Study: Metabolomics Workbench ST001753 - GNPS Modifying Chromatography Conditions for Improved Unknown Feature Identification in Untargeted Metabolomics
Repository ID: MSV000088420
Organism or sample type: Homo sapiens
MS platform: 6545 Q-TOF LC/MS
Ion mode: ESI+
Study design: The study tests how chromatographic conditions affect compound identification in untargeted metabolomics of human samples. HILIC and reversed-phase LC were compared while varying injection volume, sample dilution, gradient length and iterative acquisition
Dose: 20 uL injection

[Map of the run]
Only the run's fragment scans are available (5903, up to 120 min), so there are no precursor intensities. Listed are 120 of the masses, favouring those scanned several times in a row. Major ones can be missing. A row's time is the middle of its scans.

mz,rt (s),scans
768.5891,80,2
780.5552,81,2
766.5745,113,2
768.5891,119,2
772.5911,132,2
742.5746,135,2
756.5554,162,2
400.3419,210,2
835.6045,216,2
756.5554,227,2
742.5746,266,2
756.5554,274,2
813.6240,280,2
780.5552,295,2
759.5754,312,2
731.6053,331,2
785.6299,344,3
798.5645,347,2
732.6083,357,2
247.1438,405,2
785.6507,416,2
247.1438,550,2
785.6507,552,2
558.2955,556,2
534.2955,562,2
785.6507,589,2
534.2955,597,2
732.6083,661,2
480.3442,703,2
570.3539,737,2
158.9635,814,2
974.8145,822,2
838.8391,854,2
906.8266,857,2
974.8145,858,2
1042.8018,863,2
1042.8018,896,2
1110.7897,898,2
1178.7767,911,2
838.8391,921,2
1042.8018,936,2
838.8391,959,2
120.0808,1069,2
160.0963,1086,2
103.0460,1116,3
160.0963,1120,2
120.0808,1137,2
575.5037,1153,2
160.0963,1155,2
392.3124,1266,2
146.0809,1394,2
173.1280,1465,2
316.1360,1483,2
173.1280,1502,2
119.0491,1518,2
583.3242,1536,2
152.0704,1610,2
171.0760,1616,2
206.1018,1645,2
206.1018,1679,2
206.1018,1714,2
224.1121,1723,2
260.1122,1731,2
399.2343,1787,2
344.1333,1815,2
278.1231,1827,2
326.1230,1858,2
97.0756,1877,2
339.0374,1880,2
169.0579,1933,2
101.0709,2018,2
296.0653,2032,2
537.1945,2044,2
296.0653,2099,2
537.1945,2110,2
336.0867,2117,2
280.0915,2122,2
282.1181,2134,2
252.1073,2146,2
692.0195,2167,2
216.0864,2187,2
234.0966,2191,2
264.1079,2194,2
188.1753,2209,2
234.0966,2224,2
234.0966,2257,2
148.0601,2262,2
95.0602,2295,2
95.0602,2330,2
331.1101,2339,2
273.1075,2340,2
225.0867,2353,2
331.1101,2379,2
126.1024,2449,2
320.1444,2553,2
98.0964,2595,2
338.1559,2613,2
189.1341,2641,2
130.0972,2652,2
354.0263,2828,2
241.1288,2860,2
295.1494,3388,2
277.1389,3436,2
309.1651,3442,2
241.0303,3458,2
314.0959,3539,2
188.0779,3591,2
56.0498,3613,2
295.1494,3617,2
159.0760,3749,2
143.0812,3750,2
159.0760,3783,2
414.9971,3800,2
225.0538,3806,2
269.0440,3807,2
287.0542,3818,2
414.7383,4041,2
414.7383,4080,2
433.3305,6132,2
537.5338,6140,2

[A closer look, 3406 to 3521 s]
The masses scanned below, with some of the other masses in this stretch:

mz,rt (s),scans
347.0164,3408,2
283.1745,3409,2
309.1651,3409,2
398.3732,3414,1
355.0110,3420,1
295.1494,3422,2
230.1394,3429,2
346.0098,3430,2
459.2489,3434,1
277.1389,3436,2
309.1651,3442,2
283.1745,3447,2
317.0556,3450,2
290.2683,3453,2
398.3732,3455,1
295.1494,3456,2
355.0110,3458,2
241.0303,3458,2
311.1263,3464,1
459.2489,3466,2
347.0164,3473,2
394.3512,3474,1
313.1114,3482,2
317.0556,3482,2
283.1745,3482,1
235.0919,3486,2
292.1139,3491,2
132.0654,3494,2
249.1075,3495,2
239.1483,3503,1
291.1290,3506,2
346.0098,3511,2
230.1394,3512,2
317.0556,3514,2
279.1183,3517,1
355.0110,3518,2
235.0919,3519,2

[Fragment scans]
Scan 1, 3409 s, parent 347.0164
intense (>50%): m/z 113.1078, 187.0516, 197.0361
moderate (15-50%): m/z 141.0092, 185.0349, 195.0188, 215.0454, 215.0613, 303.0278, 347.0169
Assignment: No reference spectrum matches. No confident formula. Precursor loses CO2 to 303.0278. Small ions: 113.1078 C6H13N2+.

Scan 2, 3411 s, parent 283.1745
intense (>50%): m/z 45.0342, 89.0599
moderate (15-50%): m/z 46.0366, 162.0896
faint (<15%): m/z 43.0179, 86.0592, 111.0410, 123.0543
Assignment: Likely Hexaethylene glycol, OCCOCCOCCOCCOCCOCCO (C12H26O7, [M+H]+). Likely class: Organooxygen compounds.
Structure candidates for C12H26O7 [M+H]+, most likely first: Hexaethylene glycol, OCCOCCOCCOCCOCCOCCO 85%; other 15%
Peak formulas, by exact mass: 43.0179 = C2H3O+; 45.0342 = C2H5O+; 89.0599 = C4H9O2+

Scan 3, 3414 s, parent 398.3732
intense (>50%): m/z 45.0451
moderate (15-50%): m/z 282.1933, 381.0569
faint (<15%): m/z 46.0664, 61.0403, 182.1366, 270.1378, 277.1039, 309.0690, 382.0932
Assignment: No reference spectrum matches. Candidate ion formulas, none certain: C23H48N3O2+ 0.10.

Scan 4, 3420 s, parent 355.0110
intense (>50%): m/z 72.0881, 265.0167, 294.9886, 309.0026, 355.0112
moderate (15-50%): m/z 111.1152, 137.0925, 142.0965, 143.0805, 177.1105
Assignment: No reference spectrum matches. No confident formula. Precursor loses C2H4O2 to 294.9886.

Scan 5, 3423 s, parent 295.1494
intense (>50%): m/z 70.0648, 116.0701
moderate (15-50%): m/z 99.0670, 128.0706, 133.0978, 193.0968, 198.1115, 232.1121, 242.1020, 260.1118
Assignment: Ion formula probably C11H23N2O7+. This ion alone may not settle the call.
Peak formulas, by exact mass: 70.0648 = C4H8N+; 116.0701 = C5H10NO2+; 128.0706 = C6H10NO2+; 133.0978 = C5H13N2O2+; 193.0968 = C10H13N2O2+; 198.1115 = C10H16NO3+; 242.1020 = C11H16NO5+ (loss of 2 H2O + NH3); 260.1118 = C11H18NO6+ (loss of H2O + NH3)

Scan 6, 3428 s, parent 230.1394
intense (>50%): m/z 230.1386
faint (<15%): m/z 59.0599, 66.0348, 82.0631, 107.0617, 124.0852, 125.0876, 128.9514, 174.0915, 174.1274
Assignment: The ion is C12H16N5+. This scan alone may not settle the call.

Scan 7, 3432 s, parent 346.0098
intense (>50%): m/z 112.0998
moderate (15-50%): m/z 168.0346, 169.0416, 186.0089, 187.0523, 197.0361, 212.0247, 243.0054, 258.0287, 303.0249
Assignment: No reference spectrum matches. No confident formula.

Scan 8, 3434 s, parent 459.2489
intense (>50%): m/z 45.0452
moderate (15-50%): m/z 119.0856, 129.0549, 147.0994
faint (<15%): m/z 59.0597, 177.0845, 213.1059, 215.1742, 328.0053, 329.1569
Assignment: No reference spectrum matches. No confident formula. Small ions: 119.0856 C9H11+, 59.0597 C2H7N2+.

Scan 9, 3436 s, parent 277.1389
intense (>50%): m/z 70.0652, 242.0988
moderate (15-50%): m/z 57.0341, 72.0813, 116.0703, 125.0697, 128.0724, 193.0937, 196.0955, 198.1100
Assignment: Ion formula probably C11H21N2O6+.
Peak formulas, by exact mass: 57.0341 = C3H5O+; 70.0652 = C4H8N+; 72.0813 = C4H10N+; 116.0703 = C5H10NO2+; 196.0955 = C10H14NO3+

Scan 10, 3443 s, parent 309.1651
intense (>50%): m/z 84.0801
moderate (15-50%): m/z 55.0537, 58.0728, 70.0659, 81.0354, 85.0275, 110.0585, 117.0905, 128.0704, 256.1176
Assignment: [M+H]+ of C12H24N2O7; best candidate, uncertain: fructosyl-lysine, NC(CCCCNCC(=O)C(O)C(O)C(O)CO)C(=O)O.
Structure candidates for C12H24N2O7 [M+H]+, most likely first: fructosyl-lysine, NC(CCCCNCC(=O)C(O)C(O)C(O)CO)C(=O)O 58%; other 42%
Peak formulas, by exact mass: 55.0537 = C4H7+; 70.0659 = C4H8N+; 84.0801 = C5H10N+; 85.0275 = C4H5O2+; 117.0905 = C6H13O2+; 128.0704 = C6H10NO2+; 256.1176 = C12H18NO5+ (loss of 2 H2O + NH3)

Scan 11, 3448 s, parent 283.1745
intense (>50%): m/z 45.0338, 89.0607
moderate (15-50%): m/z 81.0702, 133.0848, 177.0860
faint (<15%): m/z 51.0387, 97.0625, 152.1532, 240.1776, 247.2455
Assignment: Likely Hexaethylene glycol, OCCOCCOCCOCCOCCOCCO (C12H26O7, [M+H]+). Likely class: Organooxygen compounds. This scan alone may not settle the call.
Structure candidates for C12H26O7 [M+H]+, most likely first: Hexaethylene glycol, OCCOCCOCCOCCOCCOCCO 79%; other 21%
Peak formulas, by exact mass: 45.0338 = C2H5O+; 81.0702 = C6H9+; 89.0607 = C4H9O2+; 133.0848 = C6H13O3+

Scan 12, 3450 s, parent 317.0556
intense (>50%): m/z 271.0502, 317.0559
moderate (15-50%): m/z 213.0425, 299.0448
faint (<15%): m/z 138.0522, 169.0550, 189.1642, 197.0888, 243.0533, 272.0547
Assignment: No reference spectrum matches. Candidate ion formulas, none certain: C10H13N4O6S+ 0.15. Precursor loses H2O to 299.0448, CH2O2 to 271.0502.

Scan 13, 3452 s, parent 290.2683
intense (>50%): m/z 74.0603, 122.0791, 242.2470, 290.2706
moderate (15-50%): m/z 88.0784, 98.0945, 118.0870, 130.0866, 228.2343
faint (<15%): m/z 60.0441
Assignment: Ion formula probably C16H36NO3+.
Peak formulas, by exact mass: 60.0441 = C2H6NO+; 74.0603 = C3H8NO+; 118.0870 = C5H12NO2+; 130.0866 = C6H12NO2+; 242.2470 = C15H32NO+ (loss of CH4O2); 290.2706 = C16H36NO3+ (precursor)

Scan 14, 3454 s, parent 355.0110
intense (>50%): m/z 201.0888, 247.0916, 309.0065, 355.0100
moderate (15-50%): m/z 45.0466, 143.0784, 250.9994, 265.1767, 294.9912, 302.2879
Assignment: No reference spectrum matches. No confident formula. Precursor loses CH2O2 to 309.0065, C2H4O2 to 294.9912.

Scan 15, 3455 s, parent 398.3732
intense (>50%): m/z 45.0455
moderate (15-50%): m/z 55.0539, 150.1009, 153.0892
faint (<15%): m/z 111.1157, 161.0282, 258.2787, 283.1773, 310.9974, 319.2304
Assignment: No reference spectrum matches. Candidate ion formulas, none certain: C23H48N3O2+ 0.35. Small ions: 111.1157 C8H15+, 55.0539 C4H7+.

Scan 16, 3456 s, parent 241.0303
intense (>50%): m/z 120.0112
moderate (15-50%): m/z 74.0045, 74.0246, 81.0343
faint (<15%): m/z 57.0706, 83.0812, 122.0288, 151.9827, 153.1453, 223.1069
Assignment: Likely Cystine, NC(CSSCC(N)C(=O)O)C(=O)O (C6H12N2O4S2, [M+H]+). Likely class: Carboxylic acids and derivatives.
Structure candidates for C6H12N2O4S2 [M+H]+, most likely first: Cystine, NC(CSSCC(N)C(=O)O)C(=O)O 80%; other 20%
Peak formulas, by exact mass: 57.0706 = C4H9+; 74.0246 = C2H4NO2+; 81.0343 = C5H5O+; 120.0112 = C3H6NO2S+; 151.9827 = C3H6NO2S2+ (loss of C3H7NO2)

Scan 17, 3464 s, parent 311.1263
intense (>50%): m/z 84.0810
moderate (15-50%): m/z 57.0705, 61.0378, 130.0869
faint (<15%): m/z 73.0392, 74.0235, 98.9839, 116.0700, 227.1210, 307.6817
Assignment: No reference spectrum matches. Candidate ion formulas, none certain: C11H23N2O6S+ 0.14. Small ions: 130.0869 C6H12NO2+, 116.0700 C5H10NO2+, 84.0810 C5H10N+, 74.0235 C2H4NO2+, 73.0392 C2H5N2O+, 57.0705 C4H9+. Commonly read as 84.0810 (lysine or pipecolate immonium), though other structures fit.

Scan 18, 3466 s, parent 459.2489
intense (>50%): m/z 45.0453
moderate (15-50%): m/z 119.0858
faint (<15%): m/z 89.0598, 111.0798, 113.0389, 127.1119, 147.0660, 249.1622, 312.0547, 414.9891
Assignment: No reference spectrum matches. Candidate ion formulas, none certain: C25H35N2O6+ 0.20. Small ions: 119.0858 C9H11+, 113.0389 C9H5+, 89.0598 C4H9O2+.

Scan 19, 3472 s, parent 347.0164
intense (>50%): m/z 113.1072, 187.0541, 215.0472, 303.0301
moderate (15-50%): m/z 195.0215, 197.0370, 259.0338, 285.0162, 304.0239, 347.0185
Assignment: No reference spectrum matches. No confident formula. Small ions: 113.1072 C6H13N2+.

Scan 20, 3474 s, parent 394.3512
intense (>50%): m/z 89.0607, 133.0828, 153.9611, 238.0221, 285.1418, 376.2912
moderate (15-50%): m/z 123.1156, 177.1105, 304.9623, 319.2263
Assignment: Ion formula probably C21H48NO5+. The call may need more than this one scan. Much of the strong signal is not assigned to this ion.

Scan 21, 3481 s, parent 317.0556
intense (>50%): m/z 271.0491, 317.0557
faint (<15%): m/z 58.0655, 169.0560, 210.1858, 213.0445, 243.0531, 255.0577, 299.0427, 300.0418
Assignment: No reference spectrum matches. Candidate ion formulas, none certain: C10H13N4O6S+ 0.21. Precursor loses CH2O2 to 271.0491. Small ions: 58.0655 C3H8N+.

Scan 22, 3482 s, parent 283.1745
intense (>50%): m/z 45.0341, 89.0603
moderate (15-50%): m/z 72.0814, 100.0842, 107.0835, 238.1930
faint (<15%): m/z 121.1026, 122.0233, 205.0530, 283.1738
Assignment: Likely Hexaethylene glycol, OCCOCCOCCOCCOCCOCCO (C12H26O7, [M+H]+). Likely class: Organooxygen compounds. This scan alone may not settle the call.
Structure candidates for C12H26O7 [M+H]+, most likely first: Hexaethylene glycol, OCCOCCOCCOCCOCCOCCO 81%; other 19%
Peak formulas, by exact mass: 45.0341 = C2H5O+; 89.0603 = C4H9O2+; 283.1738 = C12H27O7+ (precursor)

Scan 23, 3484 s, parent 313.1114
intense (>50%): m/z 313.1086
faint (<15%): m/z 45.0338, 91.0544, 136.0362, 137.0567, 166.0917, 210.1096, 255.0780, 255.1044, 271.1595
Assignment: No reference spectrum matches. No confident formula. Small ions: 91.0544 C7H7+, 45.0338 C2H5O+. Commonly read as 91.0544 (benzyl or tropylium), though other structures fit.

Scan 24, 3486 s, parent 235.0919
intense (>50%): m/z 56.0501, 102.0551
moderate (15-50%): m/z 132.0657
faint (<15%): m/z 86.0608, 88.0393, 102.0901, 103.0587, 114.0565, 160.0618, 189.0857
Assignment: Likely Ethylenediaminetriacetic acid, O=C(O)CNCCN(CC(=O)O)CC(=O)O (C8H14N2O6, [M+H]+). Likely class: Carboxylic acids and derivatives.
Structure candidates for C8H14N2O6 [M+H]+, most likely first: Ethylenediaminetriacetic acid, O=C(O)CNCCN(CC(=O)O)CC(=O)O 70%; other 30%
Peak formulas, by exact mass: 56.0501 = C3H6N+; 86.0608 = C4H8NO+; 88.0393 = C3H6NO2+; 102.0551 = C4H8NO2+; 132.0657 = C5H10NO3+; 189.0857 = C7H13N2O4+ (loss of CH2O2)

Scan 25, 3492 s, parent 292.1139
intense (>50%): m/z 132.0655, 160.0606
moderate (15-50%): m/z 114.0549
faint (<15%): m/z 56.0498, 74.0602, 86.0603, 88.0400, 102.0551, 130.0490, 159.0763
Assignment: [M+H]+ of C10H17N3O7; best candidate, uncertain: NC(=O)CN(CCN(CC(=O)O)CC(=O)O)CC(=O)O. Likely class: Carboxylic acids and derivatives.
Structure candidates for C10H17N3O7 [M+H]+, most likely first: NC(=O)CN(CCN(CC(=O)O)CC(=O)O)CC(=O)O 69%; other 31%
Peak formulas, by exact mass: 56.0498 = C3H6N+; 74.0602 = C3H8NO+; 86.0603 = C4H8NO+; 88.0400 = C3H6NO2+; 102.0551 = C4H8NO2+; 114.0549 = C5H8NO2+; 130.0490 = C5H8NO3+; 132.0655 = C5H10NO3+; 159.0763 = C6H11N2O3+; 160.0606 = C6H10NO4+

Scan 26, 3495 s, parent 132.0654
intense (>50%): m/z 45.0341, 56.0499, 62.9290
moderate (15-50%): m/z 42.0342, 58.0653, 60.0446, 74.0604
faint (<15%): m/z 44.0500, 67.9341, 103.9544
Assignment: Likely formula C5H9NO3 ([M+H]+, ion C5H10NO3+).
Structure candidates for C5H9NO3 [M+H]+, most likely first: 3-(2-hydroxyethyl)-1,3-oxazolidin-5-one, O=C1CN(CCO)CO1 6%; 2-(1,3-oxazolidin-3-yl)acetic acid, O=C(O)CN1CCOC1 6%; other 88%
Peak formulas, by exact mass: 42.0342 = C2H4N+ (loss of C3H6O3); 44.0500 = C2H6N+ (loss of C3H4O3); 45.0341 = C2H5O+ (loss of C3H5NO2); 56.0499 = C3H6N+ (loss of C2H4O3); 58.0653 = C3H8N+ (loss of C2H2O3); 60.0446 = C2H6NO+ (loss of C3H4O2); 74.0604 = C3H8NO+ (loss of C2H2O2)

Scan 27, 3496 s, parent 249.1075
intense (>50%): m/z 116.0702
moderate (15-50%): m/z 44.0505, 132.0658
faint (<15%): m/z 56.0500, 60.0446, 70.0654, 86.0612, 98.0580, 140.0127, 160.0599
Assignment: [M+H]+ of C9H16N2O6; a weak lead is 2-[2-[bis(carboxymethyl)amino]ethyl-methylamino]acetic acid, CN(CCN(CC(=O)O)CC(=O)O)CC(=O)O or something close to it. Likely class: Carboxylic acids and derivatives.
Structure candidates for C9H16N2O6 [M+H]+, most likely first: 2-[2-[bis(carboxymethyl)amino]ethyl-methylamino]acetic acid, CN(CCN(CC(=O)O)CC(=O)O)CC(=O)O 30%; CC(NCCN(CC(=O)O)CC(=O)O)C(=O)O (in silico) 6%; other 64%
Peak formulas, by exact mass: 44.0505 = C2H6N+; 56.0500 = C3H6N+; 60.0446 = C2H6NO+; 70.0654 = C4H8N+; 86.0612 = C4H8NO+; 116.0702 = C5H10NO2+; 132.0658 = C5H10NO3+; 160.0599 = C6H10NO4+ (loss of C3H7NO2)

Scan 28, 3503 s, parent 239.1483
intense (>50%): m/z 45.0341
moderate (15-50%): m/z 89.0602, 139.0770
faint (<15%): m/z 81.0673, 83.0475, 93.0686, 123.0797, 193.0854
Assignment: [M+H]+ of C10H22O6; probably pentaethylene glycol, OCCOCCOCCOCCOCCO or a near isomer. Likely class: Organooxygen compounds.
Structure candidates for C10H22O6 [M+H]+, most likely first: pentaethylene glycol, OCCOCCOCCOCCOCCO 37%; other 63%
Peak formulas, by exact mass: 45.0341 = C2H5O+; 89.0602 = C4H9O2+; 123.0797 = C8H11O+

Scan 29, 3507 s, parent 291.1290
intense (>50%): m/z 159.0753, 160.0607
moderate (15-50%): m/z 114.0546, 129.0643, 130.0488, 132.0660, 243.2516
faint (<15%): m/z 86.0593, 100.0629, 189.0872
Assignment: [M+H]+ of C10H18N4O6; a weak lead is NC(=O)CN(CCN(CC(=O)O)CC(=O)O)CC(N)=O or something close to it.
Structure candidates for C10H18N4O6 [M+H]+, most likely first: NC(=O)CN(CCN(CC(=O)O)CC(=O)O)CC(N)=O 49%; NC(=O)CN(CCN(CC(N)=O)CC(=O)O)CC(=O)O 15%; NC(=O)CN(CCN(CNC=O)CC(=O)O)COC=O 4%; other 32%
Peak formulas, by exact mass: 86.0593 = C4H8NO+; 114.0546 = C5H8NO2+; 132.0660 = C5H10NO3+; 159.0753 = C6H11N2O3+; 160.0607 = C6H10NO4+; 189.0872 = C7H13N2O4+

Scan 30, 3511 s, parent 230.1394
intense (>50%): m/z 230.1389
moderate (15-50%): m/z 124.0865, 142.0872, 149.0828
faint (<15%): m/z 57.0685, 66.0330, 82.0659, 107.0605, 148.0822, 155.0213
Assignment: Ion formula probably C12H16N5+.
Peak formulas, by exact mass: 66.0330 = C4H4N+; 82.0659 = C5H8N+; 107.0605 = C6H7N2+; 124.0865 = C6H10N3+; 149.0828 = C7H9N4+ (loss of C5H7N); 230.1389 = C12H16N5+ (precursor)

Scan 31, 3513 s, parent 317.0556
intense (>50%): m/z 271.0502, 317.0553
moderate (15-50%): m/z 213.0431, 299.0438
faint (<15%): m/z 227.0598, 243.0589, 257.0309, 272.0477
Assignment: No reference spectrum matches. Candidate ion formulas, none certain: C13H14N2NaO4S+ 0.13. Precursor loses H2O to 299.0438, CH2O2 to 271.0502.

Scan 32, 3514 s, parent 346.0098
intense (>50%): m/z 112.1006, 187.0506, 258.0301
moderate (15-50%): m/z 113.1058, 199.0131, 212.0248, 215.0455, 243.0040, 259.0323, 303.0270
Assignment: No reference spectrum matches. No confident formula.

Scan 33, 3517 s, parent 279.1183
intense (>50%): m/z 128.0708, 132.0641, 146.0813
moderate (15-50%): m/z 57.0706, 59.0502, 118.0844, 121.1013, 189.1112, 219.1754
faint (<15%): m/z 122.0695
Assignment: Likely Hydroxyethylethylenediaminetriacetic acid, O=C(O)CN(CCO)CCN(CC(=O)O)CC(=O)O (C10H18N2O7, [M+H]+). Likely class: Carboxylic acids and derivatives.
Structure candidates for C10H18N2O7 [M+H]+, most likely first: Hydroxyethylethylenediaminetriacetic acid, O=C(O)CN(CCO)CCN(CC(=O)O)CC(=O)O 77%; other 23%
Peak formulas, by exact mass: 57.0706 = C4H9+; 59.0502 = C3H7O+; 121.1013 = C9H13+; 128.0708 = C6H10NO2+; 146.0813 = C6H12NO3+; 189.1112 = C9H17O4+ (loss of CH2N2O3)

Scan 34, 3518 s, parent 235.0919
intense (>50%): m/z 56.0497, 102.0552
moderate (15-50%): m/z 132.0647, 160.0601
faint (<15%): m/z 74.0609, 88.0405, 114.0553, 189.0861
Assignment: Likely Ethylenediaminetriacetic acid, O=C(O)CNCCN(CC(=O)O)CC(=O)O (C8H14N2O6, [M+H]+). Likely class: Carboxylic acids and derivatives.
Structure candidates for C8H14N2O6 [M+H]+, most likely first: Ethylenediaminetriacetic acid, O=C(O)CNCCN(CC(=O)O)CC(=O)O 70%; other 30%
Peak formulas, by exact mass: 56.0497 = C3H6N+; 74.0609 = C3H8NO+; 102.0552 = C4H8NO2+; 114.0553 = C5H8NO2+; 132.0647 = C5H10NO3+; 160.0601 = C6H10NO4+ (loss of C2H5NO2); 189.0861 = C7H13N2O4+ (loss of CH2O2)

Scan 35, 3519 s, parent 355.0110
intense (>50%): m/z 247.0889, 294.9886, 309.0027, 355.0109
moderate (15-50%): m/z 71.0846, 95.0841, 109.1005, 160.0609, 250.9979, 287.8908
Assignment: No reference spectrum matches. No confident formula. Precursor loses C2H4O2 to 294.9886. Small ions: 71.0846 C5H11+.

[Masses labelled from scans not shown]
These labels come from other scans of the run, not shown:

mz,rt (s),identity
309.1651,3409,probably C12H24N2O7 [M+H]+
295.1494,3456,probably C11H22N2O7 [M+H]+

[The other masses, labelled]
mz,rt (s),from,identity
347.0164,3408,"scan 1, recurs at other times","unassigned (perhaps background, or a peak's tail)"
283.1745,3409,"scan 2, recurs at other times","likely Hexaethylene glycol, C12H26O7 [M+H]+, usually a lab contaminant (perhaps background, or a peak's tail)"
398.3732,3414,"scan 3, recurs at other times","unassigned (perhaps background, or a peak's tail)"
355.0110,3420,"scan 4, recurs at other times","unassigned (perhaps background, or a peak's tail)"
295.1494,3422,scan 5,tentatively C11H23N2O7+
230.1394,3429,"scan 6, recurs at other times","probably C12H16N5+ (perhaps background, or a peak's tail)"
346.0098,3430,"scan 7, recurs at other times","unassigned (perhaps background, or a peak's tail)"
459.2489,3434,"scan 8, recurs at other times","unassigned (perhaps background, or a peak's tail)"
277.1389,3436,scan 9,tentatively C11H21N2O6+
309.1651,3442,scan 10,"tentatively fructosyl-lysine, C12H24N2O7 [M+H]+"
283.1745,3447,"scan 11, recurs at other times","likely Hexaethylene glycol, C12H26O7 [M+H]+, usually a lab contaminant (perhaps background, or a peak's tail)"
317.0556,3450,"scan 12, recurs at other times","unassigned (perhaps background, or a peak's tail)"
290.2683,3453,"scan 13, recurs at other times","tentatively C16H36NO3+ (perhaps background, or a peak's tail)"
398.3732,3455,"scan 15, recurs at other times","unassigned (perhaps background, or a peak's tail)"
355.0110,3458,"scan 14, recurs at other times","unassigned (perhaps background, or a peak's tail)"
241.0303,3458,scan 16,"likely Cystine, C6H12N2O4S2 [M+H]+"
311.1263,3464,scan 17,unassigned
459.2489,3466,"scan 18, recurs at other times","unassigned (perhaps background, or a peak's tail)"
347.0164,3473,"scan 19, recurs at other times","unassigned (perhaps background, or a peak's tail)"
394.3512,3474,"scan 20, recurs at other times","tentatively C21H48NO5+ (the spectrum may be mixed) (perhaps background, or a peak's tail)"
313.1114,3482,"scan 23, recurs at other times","unassigned (perhaps background, or a peak's tail)"
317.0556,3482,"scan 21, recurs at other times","unassigned (perhaps background, or a peak's tail)"
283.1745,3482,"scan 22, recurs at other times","likely Hexaethylene glycol, C12H26O7 [M+H]+, usually a lab contaminant (perhaps background, or a peak's tail)"
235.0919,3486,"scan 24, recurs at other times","likely Ethylenediaminetriacetic acid, C8H14N2O6 [M+H]+ (perhaps background, or a peak's tail)"
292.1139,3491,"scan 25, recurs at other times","tentatively NC(=O)CN(CCN(CC(=O)O)CC(=O)O)CC(=O)O, C10H17N3O7 [M+H]+, usually a lab contaminant (perhaps background, or a peak's tail)"
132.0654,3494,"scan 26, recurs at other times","probably C5H9NO3 [M+H]+ (perhaps background, or a peak's tail)"
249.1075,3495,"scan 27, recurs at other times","tentatively 2-[2-[bis(carboxymethyl)amino]ethyl-methylamino]acetic acid or an isomer, C9H16N2O6 [M+H]+, usually a lab contaminant (perhaps background, or a peak's tail)"
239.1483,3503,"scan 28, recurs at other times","likely pentaethylene glycol or an isomer, C10H22O6 [M+H]+, usually a lab contaminant (perhaps background, or a peak's tail)"
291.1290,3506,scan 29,"tentatively NC(=O)CN(CCN(CC(=O)O)CC(=O)O)CC(N)=O or an isomer, C10H18N4O6 [M+H]+"
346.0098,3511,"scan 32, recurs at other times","unassigned (perhaps background, or a peak's tail)"
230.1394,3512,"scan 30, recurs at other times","tentatively C12H16N5+ (perhaps background, or a peak's tail)"
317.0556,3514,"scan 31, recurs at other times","unassigned (perhaps background, or a peak's tail)"
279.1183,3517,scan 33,"likely Hydroxyethylethylenediaminetriacetic acid, C10H18N2O7 [M+H]+, usually a lab contaminant"
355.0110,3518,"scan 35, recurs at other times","unassigned (perhaps background, or a peak's tail)"
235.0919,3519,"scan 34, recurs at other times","likely Ethylenediaminetriacetic acid, C8H14N2O6 [M+H]+ (perhaps background, or a peak's tail)"